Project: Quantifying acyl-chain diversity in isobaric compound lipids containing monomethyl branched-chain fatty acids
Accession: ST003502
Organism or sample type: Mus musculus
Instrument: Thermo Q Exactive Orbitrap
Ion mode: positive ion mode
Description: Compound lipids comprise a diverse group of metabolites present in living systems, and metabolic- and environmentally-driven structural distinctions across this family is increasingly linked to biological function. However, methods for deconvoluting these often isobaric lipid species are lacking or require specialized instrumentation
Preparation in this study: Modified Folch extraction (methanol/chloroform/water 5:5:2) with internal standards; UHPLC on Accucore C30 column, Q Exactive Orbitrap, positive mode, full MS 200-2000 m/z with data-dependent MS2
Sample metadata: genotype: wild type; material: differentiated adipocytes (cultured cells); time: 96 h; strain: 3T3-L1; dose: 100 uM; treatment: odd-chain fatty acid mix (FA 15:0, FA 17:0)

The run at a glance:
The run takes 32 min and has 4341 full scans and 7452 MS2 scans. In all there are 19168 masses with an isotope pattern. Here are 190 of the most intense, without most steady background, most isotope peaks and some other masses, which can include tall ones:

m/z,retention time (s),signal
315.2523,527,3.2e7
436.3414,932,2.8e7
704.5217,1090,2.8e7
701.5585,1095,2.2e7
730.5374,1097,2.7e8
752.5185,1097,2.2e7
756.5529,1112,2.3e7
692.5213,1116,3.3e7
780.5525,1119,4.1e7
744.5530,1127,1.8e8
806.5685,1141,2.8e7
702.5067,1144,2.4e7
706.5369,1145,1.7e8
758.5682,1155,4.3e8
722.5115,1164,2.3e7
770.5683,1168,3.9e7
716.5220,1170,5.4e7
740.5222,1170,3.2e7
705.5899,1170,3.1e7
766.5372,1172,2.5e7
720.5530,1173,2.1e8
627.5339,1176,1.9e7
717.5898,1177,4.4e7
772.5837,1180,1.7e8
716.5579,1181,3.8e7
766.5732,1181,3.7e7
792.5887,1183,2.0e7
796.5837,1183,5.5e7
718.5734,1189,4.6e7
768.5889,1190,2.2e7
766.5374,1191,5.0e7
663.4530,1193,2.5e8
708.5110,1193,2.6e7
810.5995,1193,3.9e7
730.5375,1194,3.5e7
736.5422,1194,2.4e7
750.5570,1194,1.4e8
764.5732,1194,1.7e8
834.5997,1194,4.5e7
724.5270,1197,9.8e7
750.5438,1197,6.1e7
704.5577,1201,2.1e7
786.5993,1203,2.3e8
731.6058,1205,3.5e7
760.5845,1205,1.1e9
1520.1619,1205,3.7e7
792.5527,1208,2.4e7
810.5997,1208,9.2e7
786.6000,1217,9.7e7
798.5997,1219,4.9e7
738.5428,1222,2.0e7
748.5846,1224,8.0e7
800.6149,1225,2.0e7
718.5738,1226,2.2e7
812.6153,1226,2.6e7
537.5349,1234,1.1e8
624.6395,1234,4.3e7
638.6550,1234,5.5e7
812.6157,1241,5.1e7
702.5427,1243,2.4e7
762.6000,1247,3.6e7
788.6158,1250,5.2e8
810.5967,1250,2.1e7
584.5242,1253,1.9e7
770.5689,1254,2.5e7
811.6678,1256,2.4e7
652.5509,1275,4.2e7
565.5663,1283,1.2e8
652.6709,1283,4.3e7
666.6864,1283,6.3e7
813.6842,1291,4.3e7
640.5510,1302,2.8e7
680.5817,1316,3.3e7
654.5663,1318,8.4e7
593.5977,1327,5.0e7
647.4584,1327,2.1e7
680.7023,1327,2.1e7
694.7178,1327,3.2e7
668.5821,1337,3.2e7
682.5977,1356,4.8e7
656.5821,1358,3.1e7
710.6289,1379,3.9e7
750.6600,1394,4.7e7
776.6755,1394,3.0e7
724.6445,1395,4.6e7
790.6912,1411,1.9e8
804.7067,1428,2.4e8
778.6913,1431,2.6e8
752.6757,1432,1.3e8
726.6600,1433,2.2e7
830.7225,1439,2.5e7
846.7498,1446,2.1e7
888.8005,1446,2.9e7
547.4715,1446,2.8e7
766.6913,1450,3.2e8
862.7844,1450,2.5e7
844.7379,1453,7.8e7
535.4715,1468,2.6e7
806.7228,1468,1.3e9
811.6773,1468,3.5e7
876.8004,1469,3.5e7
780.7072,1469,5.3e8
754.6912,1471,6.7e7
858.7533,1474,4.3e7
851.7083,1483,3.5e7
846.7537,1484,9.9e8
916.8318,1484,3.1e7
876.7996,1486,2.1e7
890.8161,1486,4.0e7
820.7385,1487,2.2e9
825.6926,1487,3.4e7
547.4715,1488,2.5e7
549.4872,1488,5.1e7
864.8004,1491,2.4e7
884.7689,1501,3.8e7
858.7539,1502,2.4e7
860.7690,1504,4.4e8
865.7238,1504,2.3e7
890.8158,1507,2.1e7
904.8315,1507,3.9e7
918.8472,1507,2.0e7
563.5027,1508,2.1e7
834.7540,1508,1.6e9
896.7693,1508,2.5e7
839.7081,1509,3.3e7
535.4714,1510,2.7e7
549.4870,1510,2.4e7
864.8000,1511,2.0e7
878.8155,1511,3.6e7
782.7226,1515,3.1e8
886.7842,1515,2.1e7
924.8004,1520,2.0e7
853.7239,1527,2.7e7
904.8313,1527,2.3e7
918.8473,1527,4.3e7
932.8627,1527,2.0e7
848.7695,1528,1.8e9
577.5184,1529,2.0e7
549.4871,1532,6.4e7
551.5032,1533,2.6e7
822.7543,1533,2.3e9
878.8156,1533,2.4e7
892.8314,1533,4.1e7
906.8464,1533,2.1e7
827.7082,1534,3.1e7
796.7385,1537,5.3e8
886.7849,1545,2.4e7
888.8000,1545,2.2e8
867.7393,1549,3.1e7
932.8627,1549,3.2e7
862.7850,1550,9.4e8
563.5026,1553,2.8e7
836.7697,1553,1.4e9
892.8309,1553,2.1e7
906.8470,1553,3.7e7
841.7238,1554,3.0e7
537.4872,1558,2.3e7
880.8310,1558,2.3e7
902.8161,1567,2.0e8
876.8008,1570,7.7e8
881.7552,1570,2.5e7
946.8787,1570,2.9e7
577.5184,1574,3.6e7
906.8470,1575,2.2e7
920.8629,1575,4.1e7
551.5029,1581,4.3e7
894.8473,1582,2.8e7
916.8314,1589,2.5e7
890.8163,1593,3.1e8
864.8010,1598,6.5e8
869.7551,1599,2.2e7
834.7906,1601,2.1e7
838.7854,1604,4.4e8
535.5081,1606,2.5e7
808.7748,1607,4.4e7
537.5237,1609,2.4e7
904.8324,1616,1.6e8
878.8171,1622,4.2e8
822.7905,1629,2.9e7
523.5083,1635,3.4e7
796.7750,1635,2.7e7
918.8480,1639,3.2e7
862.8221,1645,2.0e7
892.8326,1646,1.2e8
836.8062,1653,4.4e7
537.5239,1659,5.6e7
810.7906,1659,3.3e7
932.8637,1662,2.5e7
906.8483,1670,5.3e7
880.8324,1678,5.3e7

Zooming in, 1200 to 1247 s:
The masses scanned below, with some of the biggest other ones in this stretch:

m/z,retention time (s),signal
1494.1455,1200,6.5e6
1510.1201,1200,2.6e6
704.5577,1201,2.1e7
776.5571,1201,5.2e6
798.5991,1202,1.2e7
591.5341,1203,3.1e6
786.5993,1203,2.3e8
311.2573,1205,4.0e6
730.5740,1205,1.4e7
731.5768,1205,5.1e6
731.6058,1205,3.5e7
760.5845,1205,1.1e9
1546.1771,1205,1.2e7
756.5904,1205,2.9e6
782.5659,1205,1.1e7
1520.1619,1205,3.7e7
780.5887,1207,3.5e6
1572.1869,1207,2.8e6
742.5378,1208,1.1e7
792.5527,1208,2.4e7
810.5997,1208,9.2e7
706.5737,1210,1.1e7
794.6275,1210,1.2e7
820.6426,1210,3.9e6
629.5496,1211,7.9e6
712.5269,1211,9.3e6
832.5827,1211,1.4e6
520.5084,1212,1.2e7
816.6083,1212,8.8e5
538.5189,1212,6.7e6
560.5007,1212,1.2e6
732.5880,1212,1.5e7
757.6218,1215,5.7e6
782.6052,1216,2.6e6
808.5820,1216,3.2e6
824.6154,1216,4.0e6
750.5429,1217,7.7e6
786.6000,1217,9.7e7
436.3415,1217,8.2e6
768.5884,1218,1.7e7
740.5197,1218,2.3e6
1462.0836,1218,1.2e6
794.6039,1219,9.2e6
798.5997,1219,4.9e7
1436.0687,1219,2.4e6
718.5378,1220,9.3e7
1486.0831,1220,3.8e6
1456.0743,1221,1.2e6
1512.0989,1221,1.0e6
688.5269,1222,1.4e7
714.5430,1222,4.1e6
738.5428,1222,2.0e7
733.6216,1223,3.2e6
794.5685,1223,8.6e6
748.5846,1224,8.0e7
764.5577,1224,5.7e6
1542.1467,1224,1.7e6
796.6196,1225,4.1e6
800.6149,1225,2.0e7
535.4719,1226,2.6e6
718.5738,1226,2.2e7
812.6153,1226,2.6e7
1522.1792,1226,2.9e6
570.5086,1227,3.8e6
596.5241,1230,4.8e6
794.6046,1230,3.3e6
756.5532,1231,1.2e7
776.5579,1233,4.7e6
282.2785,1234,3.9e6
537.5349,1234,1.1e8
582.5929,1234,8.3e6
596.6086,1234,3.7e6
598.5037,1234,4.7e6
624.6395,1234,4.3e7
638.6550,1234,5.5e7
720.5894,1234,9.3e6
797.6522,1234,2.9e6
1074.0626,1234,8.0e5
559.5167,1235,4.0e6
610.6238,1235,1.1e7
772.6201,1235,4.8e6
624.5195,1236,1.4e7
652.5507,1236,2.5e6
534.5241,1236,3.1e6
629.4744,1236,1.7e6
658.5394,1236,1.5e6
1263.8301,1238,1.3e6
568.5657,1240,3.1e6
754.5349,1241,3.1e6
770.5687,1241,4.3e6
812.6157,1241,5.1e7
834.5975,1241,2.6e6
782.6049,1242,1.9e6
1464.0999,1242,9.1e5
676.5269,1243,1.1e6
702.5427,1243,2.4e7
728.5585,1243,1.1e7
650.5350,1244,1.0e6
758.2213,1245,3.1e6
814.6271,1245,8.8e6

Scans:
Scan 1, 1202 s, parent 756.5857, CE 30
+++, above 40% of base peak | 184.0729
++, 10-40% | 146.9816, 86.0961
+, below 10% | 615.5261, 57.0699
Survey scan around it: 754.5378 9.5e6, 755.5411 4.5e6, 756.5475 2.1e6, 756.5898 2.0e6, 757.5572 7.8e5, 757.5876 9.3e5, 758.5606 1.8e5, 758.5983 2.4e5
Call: Tentative composition C43H83NO7P+. The spectrum may be mixed.
Peaks: 57.0699 C4H9+ | 86.0961 C5H12N+ | 184.0729 C5H15NO4P+

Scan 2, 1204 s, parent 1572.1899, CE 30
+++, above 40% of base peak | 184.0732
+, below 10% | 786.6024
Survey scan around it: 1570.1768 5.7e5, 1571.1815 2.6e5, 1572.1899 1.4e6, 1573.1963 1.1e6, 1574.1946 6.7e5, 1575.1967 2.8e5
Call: Likely the lipid PC 36:2 (C44H84NO8P, [2M+H]+). This ion alone may not settle the call. Estimated probability 0.73.
Peaks: 184.0732 C5H15NO4P+

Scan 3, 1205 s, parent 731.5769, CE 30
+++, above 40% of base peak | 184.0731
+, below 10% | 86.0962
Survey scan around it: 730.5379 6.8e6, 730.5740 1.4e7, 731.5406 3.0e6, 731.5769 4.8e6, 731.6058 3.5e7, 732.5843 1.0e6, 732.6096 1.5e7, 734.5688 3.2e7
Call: Tentative composition C41H81NO7P+. The spectrum may be mixed.

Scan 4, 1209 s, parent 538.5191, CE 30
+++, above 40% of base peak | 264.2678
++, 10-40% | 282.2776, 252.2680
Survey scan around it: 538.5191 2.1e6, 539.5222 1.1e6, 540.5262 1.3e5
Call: [M+H]+ of Cer 18:1;O2/16:0, C34H67NO3 (rule-based lipid annotation). Double-bond positions are not determined.
Peaks: 252.2680 C17H34N+ | 264.2678 C18H34N+ | 282.2776 C18H36NO+

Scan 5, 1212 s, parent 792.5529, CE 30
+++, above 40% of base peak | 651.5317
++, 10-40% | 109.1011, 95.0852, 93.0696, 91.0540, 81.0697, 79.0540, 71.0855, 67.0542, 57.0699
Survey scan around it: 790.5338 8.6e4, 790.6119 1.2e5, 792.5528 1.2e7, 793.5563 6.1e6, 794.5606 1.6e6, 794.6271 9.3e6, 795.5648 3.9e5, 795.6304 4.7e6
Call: Fragments are those of a phosphatidylethanolamine. Mass fits PE 40:6, C45H78NO8P, as [M+H]+.
Peaks: 57.0699 C4H9+ | 67.0542 C5H7+ | 71.0855 C5H11+ | 79.0540 C6H7+ | 81.0697 C6H9+ | 91.0540 C7H7+ | 93.0696 C7H9+ | 95.0852 C7H11+ | 109.1011 C8H13+

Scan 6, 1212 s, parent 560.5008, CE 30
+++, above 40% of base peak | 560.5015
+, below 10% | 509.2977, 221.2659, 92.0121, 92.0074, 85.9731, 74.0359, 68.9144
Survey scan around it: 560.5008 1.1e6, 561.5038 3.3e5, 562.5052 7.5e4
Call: Comes out with scan 4, and together they fit one molecule, C34H67NO3, as [M+H]+ there and [M+Na]+ here. The ion is then C34H67NNaO3+.

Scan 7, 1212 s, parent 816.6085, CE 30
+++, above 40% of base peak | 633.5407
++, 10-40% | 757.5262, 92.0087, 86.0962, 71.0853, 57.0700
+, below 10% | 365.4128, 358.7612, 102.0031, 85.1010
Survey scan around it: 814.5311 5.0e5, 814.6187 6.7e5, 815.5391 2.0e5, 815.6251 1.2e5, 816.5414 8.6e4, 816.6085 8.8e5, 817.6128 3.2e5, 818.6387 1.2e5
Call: Fragments with one fitting formula: 86.0962 C5H12N+, 85.1010 C6H13+, 71.0853 C5H11+, 57.0700 C4H9+. Possible markers: 86.0962 (leucine or isoleucine immonium). Formula: undetermined. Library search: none.

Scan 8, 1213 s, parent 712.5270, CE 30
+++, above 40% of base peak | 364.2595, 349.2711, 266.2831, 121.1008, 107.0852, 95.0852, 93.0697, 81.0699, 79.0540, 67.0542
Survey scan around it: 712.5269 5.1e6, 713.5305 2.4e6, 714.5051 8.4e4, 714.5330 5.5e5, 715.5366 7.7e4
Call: Ion formula C40H75NO7P+; adduct and structure open. Estimated probability 0.95. Likely class: Glycerophospholipids.
Peaks: 67.0542 C5H7+ | 79.0540 C6H7+ | 81.0699 C6H9+ | 93.0697 C7H9+ | 95.0852 C7H11+ | 107.0852 C8H11+ | 121.1008 C9H13+ | 266.2831 C18H36N+ | 364.2595 C18H39NO4P+

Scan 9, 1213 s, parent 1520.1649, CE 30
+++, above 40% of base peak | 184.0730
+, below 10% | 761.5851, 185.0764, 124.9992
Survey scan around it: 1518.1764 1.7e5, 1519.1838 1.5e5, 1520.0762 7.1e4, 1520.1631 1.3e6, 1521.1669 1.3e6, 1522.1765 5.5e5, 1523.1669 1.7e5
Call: Likely the lipid PC 34:1 (C42H82NO8P, [2M+H]+). This ion alone may not settle the call. Estimated probability 0.87.
Peaks: 124.9992 C2H6O4P+ | 184.0730 C5H15NO4P+

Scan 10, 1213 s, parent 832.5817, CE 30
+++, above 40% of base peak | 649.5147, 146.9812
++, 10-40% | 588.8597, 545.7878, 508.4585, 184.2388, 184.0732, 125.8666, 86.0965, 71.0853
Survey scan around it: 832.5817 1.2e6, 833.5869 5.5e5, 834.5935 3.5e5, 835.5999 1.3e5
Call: Ion C46H84NNaO8P+, likely [M+Na]+ of C46H84NO8P; structure open. This scan alone may not settle the call. Estimated probability 0.90.
Peaks: 71.0853 C5H11+ | 86.0965 C5H12N+ | 146.9812 C2H5NaO4P+ | 508.4585 C34H61NaO+•

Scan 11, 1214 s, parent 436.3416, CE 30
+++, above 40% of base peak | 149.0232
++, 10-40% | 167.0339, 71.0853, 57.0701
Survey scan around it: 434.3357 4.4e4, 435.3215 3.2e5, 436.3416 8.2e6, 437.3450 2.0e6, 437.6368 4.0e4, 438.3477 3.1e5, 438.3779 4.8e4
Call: Ion C26H46NO4+, likely [M+NH4]+ of C26H42O4; structure open. Estimated probability 0.93. Likely class: Benzene and substituted derivatives.
Chance of each structure for C26H42O4 [M+NH4]+: Dinonyl phthalate, CCCCCCCCCOC(=O)c1ccccc1C(=O)OCCCCCCCCC, p=0.11 | Octyl decyl phthalate, CCCCCCCCCCOC(=O)c1ccccc1C(=O)OCCCCCCCC, p=0.05 | 1-O-heptyl 2-O-undecyl benzene-1,2-dicarboxylate, CCCCCCCCCCCOC(=O)c1ccccc1C(=O)OCCCCCCC, p=0.04 | bis(2-ethylheptyl) benzene-1,2-dicarboxylate, CCCCCC(CC)COC(=O)c1ccccc1C(=O)OCC(CC)CCCCC, p=0.03 | something else, p=0.77
Peaks: 57.0701 C4H9+ | 71.0853 C5H11+ | 149.0232 C8H5O3+ | 167.0339 C8H7O4+

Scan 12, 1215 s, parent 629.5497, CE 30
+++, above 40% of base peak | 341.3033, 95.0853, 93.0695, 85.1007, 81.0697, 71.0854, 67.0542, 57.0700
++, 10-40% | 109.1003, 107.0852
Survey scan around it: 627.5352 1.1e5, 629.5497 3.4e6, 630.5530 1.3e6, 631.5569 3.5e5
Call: Tentative composition C41H73O4+. Estimated probability 0.74.
Peaks: 57.0700 C4H9+ | 67.0542 C5H7+ | 71.0854 C5H11+ | 81.0697 C6H9+ | 85.1007 C6H13+ | 93.0695 C7H9+ | 95.0853 C7H11+ | 107.0852 C8H11+ | 109.1003 C8H13+ | 341.3033 C21H41O3+

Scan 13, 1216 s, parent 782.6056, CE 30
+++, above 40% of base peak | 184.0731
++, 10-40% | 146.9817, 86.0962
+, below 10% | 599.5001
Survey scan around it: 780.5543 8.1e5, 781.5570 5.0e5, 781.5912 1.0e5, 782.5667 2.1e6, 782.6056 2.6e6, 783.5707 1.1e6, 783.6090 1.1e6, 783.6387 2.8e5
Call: Tentative composition C45H85NO7P+. Estimated probability 0.77.
Peaks: 86.0962 C5H12N+ | 184.0731 C5H15NO4P+ | 599.5001 C39H67O4+

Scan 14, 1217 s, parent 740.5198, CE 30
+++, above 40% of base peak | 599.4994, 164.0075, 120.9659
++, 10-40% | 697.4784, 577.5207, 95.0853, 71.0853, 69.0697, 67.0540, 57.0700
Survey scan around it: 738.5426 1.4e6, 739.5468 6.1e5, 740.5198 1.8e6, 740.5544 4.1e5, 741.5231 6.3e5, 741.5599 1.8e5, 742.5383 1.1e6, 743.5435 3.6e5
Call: Ion C39H76NNaO8P+, likely [M+Na]+ of C39H76NO8P; structure open. Estimated probability 0.88. Likely class: Glycerophospholipids.
Peaks: 57.0700 C4H9+ | 67.0540 C5H7+ | 69.0697 C5H9+ | 71.0853 C5H11+ | 95.0853 C7H11+ | 164.0075 C2H8NNaO4P+ | 599.4994 C37H68NaO4+ | 697.4784 C37H71NaO8P+

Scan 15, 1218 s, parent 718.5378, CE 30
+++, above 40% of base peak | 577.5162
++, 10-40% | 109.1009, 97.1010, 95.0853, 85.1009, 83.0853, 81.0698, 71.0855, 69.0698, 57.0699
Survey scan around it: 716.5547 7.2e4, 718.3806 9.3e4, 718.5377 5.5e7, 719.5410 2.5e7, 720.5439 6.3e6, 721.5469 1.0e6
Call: Appears at about the same time as scan 14, and the two masses fit one molecule, C39H76NO8P, as [M+Na]+ there and [M+H]+ here. PE 34:1, C39H76NO8P, [M+H]+; phosphatidylethanolamine by its class-specific fragments. Sum composition; the individual chains are not resolved.
Peaks: 57.0699 C4H9+ | 69.0698 C5H9+ | 71.0855 C5H11+ | 81.0698 C6H9+ | 83.0853 C6H11+ | 85.1009 C6H13+ | 95.0853 C7H11+ | 97.1010 C7H13+ | 109.1009 C8H13+ | 577.5162 C37H69O4+

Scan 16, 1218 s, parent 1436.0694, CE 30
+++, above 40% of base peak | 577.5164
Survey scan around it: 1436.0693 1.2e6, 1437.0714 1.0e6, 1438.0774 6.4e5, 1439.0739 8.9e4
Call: Appears at about the same time as scan 15, and together they fit one molecule, C39H76NO8P, as [M+H]+ there and [2M+H]+ here. The ion is then C78H153N2O16P2+.

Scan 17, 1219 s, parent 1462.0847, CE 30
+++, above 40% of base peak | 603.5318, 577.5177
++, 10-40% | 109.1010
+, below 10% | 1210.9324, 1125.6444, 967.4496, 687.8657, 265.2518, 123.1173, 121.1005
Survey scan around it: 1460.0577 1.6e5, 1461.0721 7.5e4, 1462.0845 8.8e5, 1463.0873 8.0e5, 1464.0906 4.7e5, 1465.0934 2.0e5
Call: Fragments with one fitting formula: 121.1005 C9H13+, 109.1010 C8H13+. Formula: undetermined. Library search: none.

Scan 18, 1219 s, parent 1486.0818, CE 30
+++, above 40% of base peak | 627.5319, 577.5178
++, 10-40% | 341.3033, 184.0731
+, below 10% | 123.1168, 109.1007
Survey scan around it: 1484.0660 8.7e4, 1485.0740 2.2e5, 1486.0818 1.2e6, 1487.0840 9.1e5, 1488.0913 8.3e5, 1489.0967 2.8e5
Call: Ion formula C80H156N2NaO16P2+; adduct and structure open. This ion alone may not settle the call. Some main peaks are unassigned, so the spectrum may be mixed.

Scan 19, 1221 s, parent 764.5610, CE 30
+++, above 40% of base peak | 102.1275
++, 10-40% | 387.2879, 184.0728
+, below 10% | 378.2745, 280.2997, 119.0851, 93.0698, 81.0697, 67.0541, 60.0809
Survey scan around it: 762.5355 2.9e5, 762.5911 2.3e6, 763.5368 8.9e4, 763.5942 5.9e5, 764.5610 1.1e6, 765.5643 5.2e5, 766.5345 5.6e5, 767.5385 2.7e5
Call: Fragments with one fitting formula: 119.0851 C9H11+, 102.1275 C6H16N+, 93.0698 C7H9+, 81.0697 C6H9+, 67.0541 C5H7+, 60.0809 C3H10N+. Formula: undetermined. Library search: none.

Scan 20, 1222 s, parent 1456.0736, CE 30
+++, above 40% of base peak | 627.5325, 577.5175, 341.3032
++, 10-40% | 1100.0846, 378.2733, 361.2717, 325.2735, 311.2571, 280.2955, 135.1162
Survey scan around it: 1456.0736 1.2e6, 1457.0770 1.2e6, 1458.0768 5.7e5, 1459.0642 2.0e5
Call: Fragments with one fitting formula: 135.1162 C10H15+. Formula: undetermined. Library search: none.

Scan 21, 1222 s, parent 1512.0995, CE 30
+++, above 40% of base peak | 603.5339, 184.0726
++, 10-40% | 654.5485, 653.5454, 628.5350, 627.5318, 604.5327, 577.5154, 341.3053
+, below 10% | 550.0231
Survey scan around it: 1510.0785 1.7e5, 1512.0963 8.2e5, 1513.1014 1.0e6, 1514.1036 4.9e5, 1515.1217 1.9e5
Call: Tentative composition C84H157N2O16P2+. This ion alone may not settle the call. Some main peaks are unassigned, so the spectrum may be mixed.

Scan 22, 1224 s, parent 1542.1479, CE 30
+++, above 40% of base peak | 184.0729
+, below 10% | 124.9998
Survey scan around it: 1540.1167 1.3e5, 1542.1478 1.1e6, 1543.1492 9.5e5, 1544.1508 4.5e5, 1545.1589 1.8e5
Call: Likely the lipid PC 34:1 (C42H82NO8P, [2M+Na]+). This ion alone may not settle the call. Estimated probability 0.77.

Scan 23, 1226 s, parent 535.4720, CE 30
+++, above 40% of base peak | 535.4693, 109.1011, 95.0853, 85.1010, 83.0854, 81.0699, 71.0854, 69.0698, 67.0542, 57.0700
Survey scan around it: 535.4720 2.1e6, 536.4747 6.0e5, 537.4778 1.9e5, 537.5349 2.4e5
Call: Ion C34H63O4+, likely [M+H-H2O]+ of C34H64O5; structure open. Estimated probability 0.79. Likely class: Glycerolipids.
Peaks: 57.0700 C4H9+ | 67.0542 C5H7+ | 69.0698 C5H9+ | 71.0854 C5H11+ | 81.0699 C6H9+ | 83.0854 C6H11+ | 85.1010 C6H13+ | 95.0853 C7H11+ | 109.1011 C8H13+ | 535.4693 C34H63O4+ precursor

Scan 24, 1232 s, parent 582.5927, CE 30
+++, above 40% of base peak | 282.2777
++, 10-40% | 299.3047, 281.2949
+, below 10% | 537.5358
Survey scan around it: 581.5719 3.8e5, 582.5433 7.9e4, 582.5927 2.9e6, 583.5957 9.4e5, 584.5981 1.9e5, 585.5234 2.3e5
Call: Tentatively N-[2-(hexadecanoylamino)ethyl]octadecanamide, CCCCCCCCCCCCCCCCCC(=O)NCCNC(=O)CCCCCCCCCCCCCCC or a related isomer (C36H72N2O2, [M+NH4]+). Estimated probability 0.65.
Peaks: 281.2949 C18H37N2+ | 282.2777 C18H36NO+ | 299.3047 C18H39N2O+ | 537.5358 C34H69N2O2+

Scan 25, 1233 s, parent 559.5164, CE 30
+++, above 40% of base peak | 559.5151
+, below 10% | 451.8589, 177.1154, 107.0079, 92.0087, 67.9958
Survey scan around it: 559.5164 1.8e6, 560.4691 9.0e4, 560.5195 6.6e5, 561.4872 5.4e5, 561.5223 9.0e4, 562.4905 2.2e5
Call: Ion formula C34H68N2NaO2+; adduct and structure open. This ion alone may not settle the call.

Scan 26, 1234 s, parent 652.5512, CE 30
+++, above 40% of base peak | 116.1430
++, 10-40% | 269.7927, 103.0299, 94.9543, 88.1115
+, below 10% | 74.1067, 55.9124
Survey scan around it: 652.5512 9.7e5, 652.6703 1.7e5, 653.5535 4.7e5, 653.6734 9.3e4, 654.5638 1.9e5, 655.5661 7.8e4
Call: Fragments with one fitting formula: 116.1430 C7H18N+, 88.1115 C5H14N+. Ranked ion formulas (unconfirmed): C39H74NO6+ 0.54. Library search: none.

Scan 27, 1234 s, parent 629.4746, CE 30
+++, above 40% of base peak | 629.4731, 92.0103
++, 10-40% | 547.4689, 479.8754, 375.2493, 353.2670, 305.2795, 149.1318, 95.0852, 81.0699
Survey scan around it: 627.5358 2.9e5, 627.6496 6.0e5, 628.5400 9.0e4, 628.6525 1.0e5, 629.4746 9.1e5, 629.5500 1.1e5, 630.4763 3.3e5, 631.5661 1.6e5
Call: Tentative composition C37H66NaO6+. This ion alone may not settle the call. Estimated probability 0.54.
Peaks: 81.0699 C6H9+ | 95.0852 C7H11+ | 149.1318 C11H17+ | 353.2670 C21H37O4+ | 375.2493 C21H36NaO4+ | 629.4731 C37H66NaO6+ precursor

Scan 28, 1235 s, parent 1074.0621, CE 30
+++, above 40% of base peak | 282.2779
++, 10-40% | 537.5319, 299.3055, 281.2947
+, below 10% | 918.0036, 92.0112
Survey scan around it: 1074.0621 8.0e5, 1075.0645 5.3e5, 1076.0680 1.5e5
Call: Tentative composition C68H137N4O4+. Estimated probability 0.84.
Peaks: 281.2947 C18H37N2+ | 282.2779 C18H36NO+ | 299.3055 C18H39N2O+

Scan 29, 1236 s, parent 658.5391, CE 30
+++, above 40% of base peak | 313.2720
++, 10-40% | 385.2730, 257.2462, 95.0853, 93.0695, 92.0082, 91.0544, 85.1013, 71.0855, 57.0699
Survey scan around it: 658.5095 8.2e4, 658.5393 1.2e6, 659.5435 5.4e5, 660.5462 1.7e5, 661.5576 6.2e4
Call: Ion C41H72NO5+, likely [M+NH4]+ of C41H68O5; structure open. Estimated probability 0.97. Likely class: Glycerolipids.
Peaks: 57.0699 C4H9+ | 71.0855 C5H11+ | 85.1013 C6H13+ | 91.0544 C7H7+ | 93.0695 C7H9+ | 95.0853 C7H11+ | 257.2462 C16H33O2+ | 313.2720 C19H37O3+ | 385.2730 C25H37O3+

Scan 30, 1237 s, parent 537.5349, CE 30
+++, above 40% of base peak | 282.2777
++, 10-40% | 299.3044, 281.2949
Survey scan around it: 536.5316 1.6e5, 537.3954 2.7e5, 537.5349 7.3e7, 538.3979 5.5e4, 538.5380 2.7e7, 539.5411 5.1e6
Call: Tentatively N-[2-(hexadecanoylamino)ethyl]hexadecanamide, CCCCCCCCCCCCCCCC(=O)NCCNC(=O)CCCCCCCCCCCCCCC or a related isomer (C34H68N2O2, [M+H]+). Estimated probability 0.58. Likely class: Fatty Acyls.
Peaks: 281.2949 C18H37N2+ | 282.2777 C18H36NO+ | 299.3044 C18H39N2O+

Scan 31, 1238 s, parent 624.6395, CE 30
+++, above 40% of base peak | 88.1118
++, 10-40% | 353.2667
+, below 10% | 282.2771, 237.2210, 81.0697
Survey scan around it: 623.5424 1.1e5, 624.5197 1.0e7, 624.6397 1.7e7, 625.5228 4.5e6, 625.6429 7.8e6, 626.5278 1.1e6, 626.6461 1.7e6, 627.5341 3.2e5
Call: Fragments with one fitting formula: 88.1118 C5H14N+. Ranked ion formulas (unconfirmed): C39H82N3O2+ 0.18. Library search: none.

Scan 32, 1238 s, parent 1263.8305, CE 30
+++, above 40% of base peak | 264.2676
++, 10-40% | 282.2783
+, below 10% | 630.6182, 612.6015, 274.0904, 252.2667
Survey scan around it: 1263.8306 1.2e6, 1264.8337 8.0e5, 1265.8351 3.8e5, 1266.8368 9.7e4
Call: Tentatively GM3 d18:1/24:1, CCCCCCCCC=CCCCCCCCCCCCCCC(=O)NC(COC1OC(CO)C(OC2OC(CO)C(O)C(OC3(C(=O)O)CC(O)C(NC(C)=O)C(C(O)C(O)CO)O3)C2O)C(O)C1O)C(O)C=CCCCCCCCCCCCCC or a related isomer (C65H118N2O21, [M+H]+). Estimated probability 0.51. Likely class: Sphingolipids.
Peaks: 264.2676 C18H34N+ | 282.2783 C18H36NO+

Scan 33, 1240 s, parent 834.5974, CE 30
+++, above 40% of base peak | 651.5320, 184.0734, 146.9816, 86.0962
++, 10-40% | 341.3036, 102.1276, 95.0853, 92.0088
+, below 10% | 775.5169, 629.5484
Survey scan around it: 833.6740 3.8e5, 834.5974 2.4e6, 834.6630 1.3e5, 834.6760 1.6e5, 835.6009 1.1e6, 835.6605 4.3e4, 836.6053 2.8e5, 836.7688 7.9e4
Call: Ion C46H86NNaO8P+, likely [M+Na]+ of C46H86NO8P; structure open. Estimated probability 0.80.
Peaks: 86.0962 C5H12N+ | 95.0853 C7H11+ | 102.1276 C6H16N+ | 146.9816 C2H5NaO4P+ | 341.3036 C21H41O3+

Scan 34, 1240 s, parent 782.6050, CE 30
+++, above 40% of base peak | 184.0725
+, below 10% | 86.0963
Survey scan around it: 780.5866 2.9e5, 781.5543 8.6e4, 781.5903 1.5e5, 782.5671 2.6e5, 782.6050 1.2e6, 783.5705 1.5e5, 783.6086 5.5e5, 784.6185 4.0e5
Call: Tentative composition C45H85NO7P+. Estimated probability 0.85.
Peaks: 86.0963 C5H12N+ | 184.0725 C5H15NO4P+

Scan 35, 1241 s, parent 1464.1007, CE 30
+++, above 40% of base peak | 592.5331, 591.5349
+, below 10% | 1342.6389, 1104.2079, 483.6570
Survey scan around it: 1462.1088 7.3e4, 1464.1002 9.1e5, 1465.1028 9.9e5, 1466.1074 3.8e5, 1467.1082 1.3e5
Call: Tentative composition C80H157N2O16P2+. This ion alone may not settle the call. Some main peaks are unassigned, so the spectrum may be mixed.

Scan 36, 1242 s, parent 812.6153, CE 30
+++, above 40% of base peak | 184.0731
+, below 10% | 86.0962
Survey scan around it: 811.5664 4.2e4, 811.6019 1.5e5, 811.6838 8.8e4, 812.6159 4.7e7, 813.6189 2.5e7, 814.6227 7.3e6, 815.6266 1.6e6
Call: Comes out with scan 33, and together they fit one molecule, C46H86NO8P, as [M+Na]+ there and [M+H]+ here. Lipid PC 38:3 (C46H86NO8P, [M+H]+); chains and positions are not fixed. Estimated probability 0.98.
Peaks: 86.0962 C5H12N+ | 184.0731 C5H15NO4P+

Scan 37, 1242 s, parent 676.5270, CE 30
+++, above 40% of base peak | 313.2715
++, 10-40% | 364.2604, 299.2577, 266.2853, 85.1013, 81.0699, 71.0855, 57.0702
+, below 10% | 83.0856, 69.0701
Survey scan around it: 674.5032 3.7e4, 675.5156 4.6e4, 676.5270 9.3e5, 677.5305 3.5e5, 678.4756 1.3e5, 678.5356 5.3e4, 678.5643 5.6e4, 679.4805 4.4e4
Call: Ion formula C37H75NO7P+; adduct and structure open.

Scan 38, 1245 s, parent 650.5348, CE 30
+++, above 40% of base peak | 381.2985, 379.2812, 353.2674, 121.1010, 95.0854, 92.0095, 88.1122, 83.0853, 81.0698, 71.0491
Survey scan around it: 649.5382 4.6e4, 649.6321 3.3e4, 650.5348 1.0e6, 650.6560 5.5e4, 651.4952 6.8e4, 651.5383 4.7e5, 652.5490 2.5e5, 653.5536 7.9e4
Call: Ion formula C39H72NO6+; adduct and structure open. Estimated probability 0.96. Likely class: Glycerolipids.
Peaks: 71.0491 C4H7O+ | 81.0698 C6H9+ | 83.0853 C6H11+ | 95.0854 C7H11+ | 121.1010 C9H13+ | 353.2674 C21H37O4+ | 381.2985 C23H41O4+

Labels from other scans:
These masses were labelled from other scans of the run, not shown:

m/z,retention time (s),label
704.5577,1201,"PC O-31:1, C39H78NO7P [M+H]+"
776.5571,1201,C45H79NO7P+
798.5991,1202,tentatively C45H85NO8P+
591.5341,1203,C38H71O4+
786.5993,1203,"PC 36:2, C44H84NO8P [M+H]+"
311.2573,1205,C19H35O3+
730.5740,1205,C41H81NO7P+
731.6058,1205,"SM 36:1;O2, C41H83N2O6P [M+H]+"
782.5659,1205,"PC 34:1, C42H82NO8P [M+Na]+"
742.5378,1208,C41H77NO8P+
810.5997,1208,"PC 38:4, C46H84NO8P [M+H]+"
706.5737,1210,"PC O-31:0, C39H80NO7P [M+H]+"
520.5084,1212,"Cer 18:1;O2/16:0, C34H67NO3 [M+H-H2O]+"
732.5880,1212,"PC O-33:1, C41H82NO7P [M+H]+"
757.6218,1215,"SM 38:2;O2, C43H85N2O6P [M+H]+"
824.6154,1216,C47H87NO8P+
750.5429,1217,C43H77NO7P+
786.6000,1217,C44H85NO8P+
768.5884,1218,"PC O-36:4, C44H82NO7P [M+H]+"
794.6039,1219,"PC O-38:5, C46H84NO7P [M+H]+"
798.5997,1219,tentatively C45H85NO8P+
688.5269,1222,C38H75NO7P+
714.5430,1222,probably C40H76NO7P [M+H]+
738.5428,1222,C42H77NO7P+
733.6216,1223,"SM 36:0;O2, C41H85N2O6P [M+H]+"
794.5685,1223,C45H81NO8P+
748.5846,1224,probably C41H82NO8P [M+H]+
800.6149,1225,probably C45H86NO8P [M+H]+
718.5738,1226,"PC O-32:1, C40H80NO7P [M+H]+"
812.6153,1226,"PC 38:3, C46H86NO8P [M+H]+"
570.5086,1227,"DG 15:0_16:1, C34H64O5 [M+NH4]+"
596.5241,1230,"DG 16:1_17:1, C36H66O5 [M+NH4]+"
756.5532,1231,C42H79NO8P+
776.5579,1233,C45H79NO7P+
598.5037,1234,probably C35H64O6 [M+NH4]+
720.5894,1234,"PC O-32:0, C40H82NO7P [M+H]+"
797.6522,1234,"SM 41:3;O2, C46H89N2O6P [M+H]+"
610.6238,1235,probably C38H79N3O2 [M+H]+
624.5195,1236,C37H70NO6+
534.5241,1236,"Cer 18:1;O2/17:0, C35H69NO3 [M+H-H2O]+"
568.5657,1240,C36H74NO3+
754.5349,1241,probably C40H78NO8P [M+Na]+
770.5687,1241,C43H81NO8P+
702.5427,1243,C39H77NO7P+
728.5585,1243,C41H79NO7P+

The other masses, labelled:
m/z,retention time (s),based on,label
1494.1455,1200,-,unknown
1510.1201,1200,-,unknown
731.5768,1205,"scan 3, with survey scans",probably an isotope peak of 730.5740
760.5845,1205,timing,probably [M+H]+ of the molecule that gives 782.5659 (PC 34:1)
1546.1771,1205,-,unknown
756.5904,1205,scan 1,tentatively C43H83NO7P+ (the spectrum may be mixed)
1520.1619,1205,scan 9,"likely PC 34:1, C42H82NO8P [2M+H]+"
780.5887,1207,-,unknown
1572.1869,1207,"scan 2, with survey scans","probably an isotope peak of 1570.1774, and not the ion that its scan alone suggests"
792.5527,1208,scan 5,"PE 40:6, C45H78NO8P [M+H]+"
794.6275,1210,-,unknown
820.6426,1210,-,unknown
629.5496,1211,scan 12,tentatively C41H73O4+
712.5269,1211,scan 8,C40H75NO7P+
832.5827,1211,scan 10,probably C46H84NO8P [M+Na]+
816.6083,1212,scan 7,unknown
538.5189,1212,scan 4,"Cer 18:1;O2/16:0, C34H67NO3 [M+H]+"
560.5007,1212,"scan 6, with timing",probably [M+Na]+ of the molecule that gives 538.5189 (Cer 18:1;O2/16:0)
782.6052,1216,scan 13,tentatively C45H85NO7P+
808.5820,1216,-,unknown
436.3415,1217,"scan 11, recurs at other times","probably C26H42O4 [M+NH4]+ (perhaps background, or a peak's tail)"
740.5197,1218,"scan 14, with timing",probably [M+Na]+ of the molecule that gives 718.5378 (PE 34:1)
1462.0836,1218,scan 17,unknown
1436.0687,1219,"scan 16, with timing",probably [2M+H]+ of the molecule that gives 718.5378 (PE 34:1)
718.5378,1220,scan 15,"PE 34:1, C39H76NO8P [M+H]+"
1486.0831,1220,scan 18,probably C80H156N2NaO16P2+ (the spectrum may be mixed)
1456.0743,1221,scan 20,unknown
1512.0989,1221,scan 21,tentatively C84H157N2O16P2+ (the spectrum may be mixed)
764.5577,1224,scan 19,unknown
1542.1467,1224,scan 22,"likely PC 34:1, C42H82NO8P [2M+Na]+"
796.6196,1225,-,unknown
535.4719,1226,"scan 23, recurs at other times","probably C34H64O5 [M+H-H2O]+ (perhaps background, or a peak's tail)"
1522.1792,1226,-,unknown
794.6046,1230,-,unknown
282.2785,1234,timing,"probably an in-source fragment of the molecule that gives 537.5349 (tentatively N-[2-(hexadecanoylamino)ethyl]hexadecanamide or an isomer), usually a lab contaminant"
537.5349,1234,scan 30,"tentatively N-[2-(hexadecanoylamino)ethyl]hexadecanamide or an isomer, C34H68N2O2 [M+H]+, usually a lab contaminant"
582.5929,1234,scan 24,"tentatively N-[2-(hexadecanoylamino)ethyl]octadecanamide or an isomer, C36H72N2O2 [M+NH4]+, usually a lab contaminant"
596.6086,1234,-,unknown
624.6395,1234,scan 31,unknown
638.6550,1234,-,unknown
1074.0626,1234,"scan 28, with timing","probably [2M+H]+ of the molecule that gives 537.5349 (tentatively N-[2-(hexadecanoylamino)ethyl]hexadecanamide or an isomer), usually a lab contaminant"
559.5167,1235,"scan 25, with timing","probably [M+Na]+ of the molecule that gives 537.5349 (tentatively N-[2-(hexadecanoylamino)ethyl]hexadecanamide or an isomer), usually a lab contaminant"
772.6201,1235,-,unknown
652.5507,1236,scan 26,unknown
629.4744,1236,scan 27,tentatively C37H66NaO6+
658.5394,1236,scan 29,probably C41H68O5 [M+NH4]+
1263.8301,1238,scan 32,"tentatively GM3 d18:1/24:1 or an isomer, C65H118N2O21 [M+H]+"
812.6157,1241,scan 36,"PC 38:3, C46H86NO8P [M+H]+"
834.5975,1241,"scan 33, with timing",probably [M+Na]+ of the molecule that gives 812.6157 (PC 38:3)
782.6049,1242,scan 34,tentatively C45H85NO7P+
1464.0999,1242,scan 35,tentatively C80H157N2O16P2+ (the spectrum may be mixed)
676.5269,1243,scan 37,probably C37H75NO7P+
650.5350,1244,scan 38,C39H72NO6+
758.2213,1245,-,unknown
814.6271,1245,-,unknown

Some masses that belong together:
- At 1205 s, 2 masses probably come from one molecule, PC 34:1 (C42H82NO8P): 782.5659 [M+Na]+ and 760.5845 [M+H]+.
- At 1212 s, 2 masses probably come from one molecule, Cer 18:1;O2/16:0 (C34H67NO3): 538.5189 [M+H]+ and 560.5007 [M+Na]+.
- At 1220 s, 3 masses probably come from one molecule, PE 34:1 (C39H76NO8P): 718.5378 [M+H]+, 740.5197 [M+Na]+ and 1436.0687 [2M+H]+.
- At 1234 s, 4 masses probably come from one molecule, tentatively N-[2-(hexadecanoylamino)ethyl]hexadecanamide or an isomer (C34H68N2O2), usually a lab contaminant: 537.5349 [M+H]+, 559.5167 [M+Na]+, 1074.0626 [2M+H]+ and 282.2785 fragment.
- At 1241 s, 2 masses probably come from one molecule, PC 38:3 (C46H86NO8P): 812.6157 [M+H]+ and 834.5975 [M+Na]+.